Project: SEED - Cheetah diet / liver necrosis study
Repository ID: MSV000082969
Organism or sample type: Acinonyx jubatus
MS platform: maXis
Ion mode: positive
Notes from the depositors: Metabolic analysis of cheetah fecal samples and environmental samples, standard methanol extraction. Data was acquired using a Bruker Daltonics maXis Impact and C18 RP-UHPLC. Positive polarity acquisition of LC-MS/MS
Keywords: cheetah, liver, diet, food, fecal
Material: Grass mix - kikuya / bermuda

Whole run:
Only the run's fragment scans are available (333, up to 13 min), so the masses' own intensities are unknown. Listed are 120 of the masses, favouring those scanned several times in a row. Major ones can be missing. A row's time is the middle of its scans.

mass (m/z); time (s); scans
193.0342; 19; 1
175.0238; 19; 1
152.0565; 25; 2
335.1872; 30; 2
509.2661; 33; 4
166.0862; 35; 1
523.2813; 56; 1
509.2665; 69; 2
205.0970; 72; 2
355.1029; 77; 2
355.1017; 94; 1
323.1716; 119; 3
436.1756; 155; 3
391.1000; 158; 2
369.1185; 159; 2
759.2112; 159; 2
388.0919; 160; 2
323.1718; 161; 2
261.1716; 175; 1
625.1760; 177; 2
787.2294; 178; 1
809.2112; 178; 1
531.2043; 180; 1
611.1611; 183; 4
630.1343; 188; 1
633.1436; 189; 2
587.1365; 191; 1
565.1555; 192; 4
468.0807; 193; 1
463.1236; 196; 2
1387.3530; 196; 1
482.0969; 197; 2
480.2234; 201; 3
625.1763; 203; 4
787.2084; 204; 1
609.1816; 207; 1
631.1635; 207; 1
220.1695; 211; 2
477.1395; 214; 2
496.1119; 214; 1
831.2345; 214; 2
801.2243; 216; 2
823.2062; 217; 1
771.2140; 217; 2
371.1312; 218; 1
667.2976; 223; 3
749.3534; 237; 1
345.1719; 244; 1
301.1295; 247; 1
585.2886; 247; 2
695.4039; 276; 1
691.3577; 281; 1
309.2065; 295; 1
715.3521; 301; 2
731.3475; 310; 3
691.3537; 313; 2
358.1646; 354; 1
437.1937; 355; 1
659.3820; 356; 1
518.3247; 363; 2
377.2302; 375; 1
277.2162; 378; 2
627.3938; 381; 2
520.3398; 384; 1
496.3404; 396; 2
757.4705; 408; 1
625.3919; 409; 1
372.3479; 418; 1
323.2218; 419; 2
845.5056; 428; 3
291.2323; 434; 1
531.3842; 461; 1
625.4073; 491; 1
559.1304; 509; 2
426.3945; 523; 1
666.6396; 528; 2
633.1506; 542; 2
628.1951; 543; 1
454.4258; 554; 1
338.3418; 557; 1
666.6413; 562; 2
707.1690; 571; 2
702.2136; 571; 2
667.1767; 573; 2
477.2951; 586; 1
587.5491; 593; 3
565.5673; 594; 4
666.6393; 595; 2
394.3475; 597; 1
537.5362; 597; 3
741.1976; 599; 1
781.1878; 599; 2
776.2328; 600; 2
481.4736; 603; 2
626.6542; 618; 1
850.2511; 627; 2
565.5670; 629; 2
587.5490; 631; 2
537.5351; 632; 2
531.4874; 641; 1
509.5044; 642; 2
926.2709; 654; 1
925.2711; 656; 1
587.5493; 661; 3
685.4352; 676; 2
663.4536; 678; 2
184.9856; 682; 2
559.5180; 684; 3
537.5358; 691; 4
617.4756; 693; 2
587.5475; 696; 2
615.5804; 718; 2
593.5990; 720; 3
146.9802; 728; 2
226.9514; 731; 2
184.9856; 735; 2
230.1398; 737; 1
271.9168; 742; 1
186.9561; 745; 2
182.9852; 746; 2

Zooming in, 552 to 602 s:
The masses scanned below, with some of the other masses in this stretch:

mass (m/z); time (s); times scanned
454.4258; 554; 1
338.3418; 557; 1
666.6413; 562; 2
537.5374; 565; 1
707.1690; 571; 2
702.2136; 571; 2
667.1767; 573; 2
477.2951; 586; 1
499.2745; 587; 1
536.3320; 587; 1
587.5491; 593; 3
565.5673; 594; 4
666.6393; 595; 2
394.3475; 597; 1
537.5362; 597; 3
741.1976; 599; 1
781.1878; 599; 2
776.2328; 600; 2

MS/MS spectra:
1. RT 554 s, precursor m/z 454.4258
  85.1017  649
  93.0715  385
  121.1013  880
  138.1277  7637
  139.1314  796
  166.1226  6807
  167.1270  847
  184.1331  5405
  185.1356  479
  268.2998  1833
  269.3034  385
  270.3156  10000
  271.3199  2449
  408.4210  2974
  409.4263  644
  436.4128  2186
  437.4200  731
[M+H]+ of C28H55NO3; a weak lead is 10-(octadecylamino)-10-oxodecanoic acid, CCCCCCCCCCCCCCCCCCNC(=O)CCCCCCCCC(=O)O or something close to it. Estimated probability 0.69.
Fragment ions:
85.1017: C6H13+
121.1013: C9H13+
138.1277: C9H16N+
166.1226: C10H16NO+
184.1331: C10H18NO2+
268.2998: C18H38N+
270.3156: C18H40N+
408.4210: C27H54NO+

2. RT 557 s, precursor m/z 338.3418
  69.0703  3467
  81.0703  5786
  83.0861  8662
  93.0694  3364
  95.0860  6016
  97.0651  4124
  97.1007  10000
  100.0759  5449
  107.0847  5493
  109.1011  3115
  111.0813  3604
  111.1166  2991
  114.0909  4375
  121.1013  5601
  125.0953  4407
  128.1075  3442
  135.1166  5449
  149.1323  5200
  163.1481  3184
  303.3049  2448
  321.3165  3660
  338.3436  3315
C22H44NO+; most likely C22H43NO as [M+H]+. No structure assigned. Estimated probability 0.96.
Fragment ions:
69.0703: C5H9+
81.0703: C6H9+
83.0861: C6H11+
93.0694: C7H9+
95.0860: C7H11+
97.0651: C6H9O+
97.1007: C7H13+
100.0759: C5H10NO+
107.0847: C8H11+
109.1011: C8H13+
111.0813: C7H11O+
111.1166: C8H15+
114.0909: C6H12NO+
121.1013: C9H13+
125.0953: C8H13O+
128.1075: C7H14NO+
135.1166: C10H15+
149.1323: C11H17+
163.1481: C12H19+
303.3049: C22H39+
338.3436: C22H44NO+ precursor

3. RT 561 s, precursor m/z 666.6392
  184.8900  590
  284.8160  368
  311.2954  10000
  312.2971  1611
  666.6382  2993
Ion formula probably C42H84NO4+. Estimated probability 0.64.
Fragment ions:
311.2954: C20H39O2+
666.6382: C42H84NO4+ precursor

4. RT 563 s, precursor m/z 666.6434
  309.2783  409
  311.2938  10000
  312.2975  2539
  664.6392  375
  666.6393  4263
Reads as siloxane background ion. This scan alone may not settle the call. Estimated probability 0.89.

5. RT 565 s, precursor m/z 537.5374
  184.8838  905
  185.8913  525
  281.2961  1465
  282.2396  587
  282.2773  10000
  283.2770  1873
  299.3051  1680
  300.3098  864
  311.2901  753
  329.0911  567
Ion formula probably C34H69N2O2+. This scan alone may not settle the call.

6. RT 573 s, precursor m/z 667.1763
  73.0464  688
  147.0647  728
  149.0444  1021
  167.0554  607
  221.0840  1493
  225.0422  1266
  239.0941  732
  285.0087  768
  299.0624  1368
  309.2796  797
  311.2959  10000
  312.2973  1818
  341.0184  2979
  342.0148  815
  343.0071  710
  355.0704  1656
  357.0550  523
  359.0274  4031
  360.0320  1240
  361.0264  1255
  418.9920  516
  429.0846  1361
Reads as siloxane background ion. Estimated probability 0.95.

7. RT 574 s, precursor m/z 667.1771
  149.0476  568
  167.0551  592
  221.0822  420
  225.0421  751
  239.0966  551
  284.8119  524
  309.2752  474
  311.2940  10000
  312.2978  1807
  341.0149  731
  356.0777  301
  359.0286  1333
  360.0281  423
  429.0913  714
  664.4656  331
Reads as siloxane background ion. Estimated probability 0.95.

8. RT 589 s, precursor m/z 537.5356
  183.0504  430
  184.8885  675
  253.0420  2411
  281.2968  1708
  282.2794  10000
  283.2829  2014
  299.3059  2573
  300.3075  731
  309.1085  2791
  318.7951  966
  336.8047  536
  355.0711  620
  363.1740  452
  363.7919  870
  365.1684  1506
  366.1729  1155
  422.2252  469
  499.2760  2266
[M+H]+ of C34H68N2O2; probably N-[2-(hexadecanoylamino)ethyl]hexadecanamide, CCCCCCCCCCCCCCCC(=O)NCCNC(=O)CCCCCCCCCCCCCCC or a near isomer.

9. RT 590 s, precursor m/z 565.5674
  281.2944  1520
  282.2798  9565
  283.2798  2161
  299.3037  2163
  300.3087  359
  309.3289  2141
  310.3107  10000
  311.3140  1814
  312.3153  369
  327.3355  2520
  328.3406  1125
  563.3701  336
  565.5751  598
Ion formula probably C36H73N2O2+. The call may need more than this one scan. Estimated probability 0.83.
Ranked candidates for C36H72N2O2 [M+H]+:
N-[2-(hexadecanoylamino)ethyl]octadecanamide, CCCCCCCCCCCCCCCCCC(=O)NCCNC(=O)CCCCCCCCCCCCCCC 0.11
CCCCCCCCCCCCCCCC(=O)NCCN(CC)C(=O)CCCCCCCCCCCCCCC (in silico) 0.05
other 0.84
Fragment ions:
281.2944: C18H37N2+
282.2798: C18H36NO+
310.3107: C20H40NO+

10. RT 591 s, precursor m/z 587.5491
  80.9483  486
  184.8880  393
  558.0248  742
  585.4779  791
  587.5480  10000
Composition C36H72N2NaO2+; not identified further. Another ion of the same compound would help confirm this.

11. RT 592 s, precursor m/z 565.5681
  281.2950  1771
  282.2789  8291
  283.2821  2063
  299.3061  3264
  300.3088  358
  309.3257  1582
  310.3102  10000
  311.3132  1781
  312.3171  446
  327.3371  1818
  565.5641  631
[M+H]+ of C36H72N2O2; probably N-[2-(hexadecanoylamino)ethyl]octadecanamide, CCCCCCCCCCCCCCCCCC(=O)NCCNC(=O)CCCCCCCCCCCCCCC or a near isomer. Estimated probability 0.73.
Fragment ions:
281.2950: C18H37N2+
282.2789: C18H36NO+
299.3061: C18H39N2O+
309.3257: C20H41N2+
310.3102: C20H40NO+
327.3371: C20H43N2O+
565.5641: C36H73N2O2+ precursor

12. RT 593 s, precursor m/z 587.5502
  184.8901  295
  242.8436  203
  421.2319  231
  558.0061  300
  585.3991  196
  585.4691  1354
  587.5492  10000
Elutes with scan 11, and the two masses fit one molecule, C36H72N2O2, as [M+H]+ there and [M+Na]+ here. That would make the ion C36H72N2NaO2+.

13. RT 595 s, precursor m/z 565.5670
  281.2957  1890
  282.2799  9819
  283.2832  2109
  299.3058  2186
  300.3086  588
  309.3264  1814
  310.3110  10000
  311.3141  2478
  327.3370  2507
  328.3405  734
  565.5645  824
[M+H]+ of C36H72N2O2; probably N-[2-(hexadecanoylamino)ethyl]octadecanamide, CCCCCCCCCCCCCCCCCC(=O)NCCNC(=O)CCCCCCCCCCCCCCC or a near isomer. Estimated probability 0.73. Class: Fatty Acyls.
Fragment ions:
281.2957: C18H37N2+
282.2799: C18H36NO+
299.3058: C18H39N2O+
309.3264: C20H41N2+
310.3110: C20H40NO+
327.3370: C20H43N2O+
565.5645: C36H73N2O2+ precursor

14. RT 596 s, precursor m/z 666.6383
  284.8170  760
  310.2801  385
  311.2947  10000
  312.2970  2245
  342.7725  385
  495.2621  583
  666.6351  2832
Tentative formulas, best first: C42H84NO4+, score 0.29. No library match.

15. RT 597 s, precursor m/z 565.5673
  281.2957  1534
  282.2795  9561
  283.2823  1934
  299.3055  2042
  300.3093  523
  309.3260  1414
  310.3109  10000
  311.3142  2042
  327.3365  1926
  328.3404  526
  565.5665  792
[M+H]+ of C36H72N2O2; probably N-[2-(hexadecanoylamino)ethyl]octadecanamide, CCCCCCCCCCCCCCCCCC(=O)NCCNC(=O)CCCCCCCCCCCCCCC or a near isomer. Estimated probability 0.73.
Fragment ions:
281.2957: C18H37N2+
282.2795: C18H36NO+
299.3055: C18H39N2O+
309.3260: C20H41N2+
310.3109: C20H40NO+
327.3365: C20H43N2O+
565.5665: C36H73N2O2+ precursor

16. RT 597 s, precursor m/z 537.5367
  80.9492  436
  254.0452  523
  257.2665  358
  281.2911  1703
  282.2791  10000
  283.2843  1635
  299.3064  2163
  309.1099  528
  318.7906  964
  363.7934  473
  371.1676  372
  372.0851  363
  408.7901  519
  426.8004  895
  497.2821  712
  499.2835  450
[M+H]+ of C34H68N2O2; a weak lead is N-[2-(hexadecanoylamino)ethyl]hexadecanamide, CCCCCCCCCCCCCCCC(=O)NCCNC(=O)CCCCCCCCCCCCCCC or something close to it. Estimated probability 0.63.
Fragment ions:
282.2791: C18H36NO+
299.3064: C18H39N2O+

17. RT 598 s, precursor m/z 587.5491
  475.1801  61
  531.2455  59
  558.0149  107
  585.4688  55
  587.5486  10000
Appears at about the same time as scan 11, and the two masses fit one molecule, C36H72N2O2, as [M+H]+ there and [M+Na]+ here. That would make the ion C36H72N2NaO2+.

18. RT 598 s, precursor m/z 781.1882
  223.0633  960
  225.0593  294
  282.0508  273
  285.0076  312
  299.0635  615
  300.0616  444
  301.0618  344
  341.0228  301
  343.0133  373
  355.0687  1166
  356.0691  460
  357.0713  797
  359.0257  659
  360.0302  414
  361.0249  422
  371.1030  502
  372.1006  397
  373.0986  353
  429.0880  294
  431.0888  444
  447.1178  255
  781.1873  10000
Formula: undetermined. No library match.

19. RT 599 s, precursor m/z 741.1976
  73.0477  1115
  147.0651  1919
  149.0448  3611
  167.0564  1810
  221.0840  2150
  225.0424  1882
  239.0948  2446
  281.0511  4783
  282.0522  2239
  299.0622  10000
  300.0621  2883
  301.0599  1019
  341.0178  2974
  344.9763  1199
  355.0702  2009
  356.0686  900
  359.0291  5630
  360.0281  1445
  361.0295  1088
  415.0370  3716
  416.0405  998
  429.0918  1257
Low-mass fragments fit 167.0564 C6H7N4O2+, 149.0448 C5H9O5+, 147.0651 C6H11O4+. Formula: undetermined. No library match.

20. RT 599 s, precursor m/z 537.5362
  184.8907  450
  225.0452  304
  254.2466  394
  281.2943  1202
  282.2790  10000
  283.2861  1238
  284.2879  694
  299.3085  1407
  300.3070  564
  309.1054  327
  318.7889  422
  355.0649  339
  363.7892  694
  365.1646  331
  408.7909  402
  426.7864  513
[M+H]+ of C34H68N2O2; a weak lead is N-[2-(hexadecanoylamino)ethyl]hexadecanamide, CCCCCCCCCCCCCCCC(=O)NCCNC(=O)CCCCCCCCCCCCCCC or something close to it. This scan alone may not settle the call. Estimated probability 0.68.
Fragment ions:
281.2943: C18H37N2+
282.2790: C18H36NO+

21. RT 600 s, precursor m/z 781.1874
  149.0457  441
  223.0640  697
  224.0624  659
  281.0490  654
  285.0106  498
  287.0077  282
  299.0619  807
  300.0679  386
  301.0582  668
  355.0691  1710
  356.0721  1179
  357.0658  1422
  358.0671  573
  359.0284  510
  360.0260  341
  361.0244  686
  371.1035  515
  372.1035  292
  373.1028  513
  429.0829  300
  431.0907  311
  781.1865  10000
Low-mass fragments fit 149.0457 C6H5N4O+. Formula: undetermined. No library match.

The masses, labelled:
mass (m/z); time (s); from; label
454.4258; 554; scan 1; tentatively 10-(octadecylamino)-10-oxodecanoic acid or an isomer, C28H55NO3 [M+H]+, usually a lab contaminant
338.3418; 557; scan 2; probably C22H43NO [M+H]+
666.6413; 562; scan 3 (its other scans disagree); tentatively C42H84NO4+
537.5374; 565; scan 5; tentatively C34H69N2O2+
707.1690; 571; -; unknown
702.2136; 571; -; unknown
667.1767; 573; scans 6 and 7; probably a siloxane background ion
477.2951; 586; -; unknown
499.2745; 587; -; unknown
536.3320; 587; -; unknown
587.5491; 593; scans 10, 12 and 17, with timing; probably [M+Na]+ of the molecule that gives 565.5673 (likely N-[2-(hexadecanoylamino)ethyl]octadecanamide or an isomer), usually a lab contaminant
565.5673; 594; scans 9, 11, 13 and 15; likely N-[2-(hexadecanoylamino)ethyl]octadecanamide or an isomer, C36H72N2O2 [M+H]+, usually a lab contaminant
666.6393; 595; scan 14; unknown
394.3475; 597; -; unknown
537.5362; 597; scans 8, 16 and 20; likely N-[2-(hexadecanoylamino)ethyl]hexadecanamide or an isomer, C34H68N2O2 [M+H]+, usually a lab contaminant
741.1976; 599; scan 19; unknown
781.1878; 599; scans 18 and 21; unknown
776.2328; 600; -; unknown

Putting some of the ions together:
- At 594 s, 2 masses probably come from one molecule, likely N-[2-(hexadecanoylamino)ethyl]octadecanamide or an isomer (C36H72N2O2), usually a lab contaminant: 565.5673 [M+H]+ and 587.5491 [M+Na]+.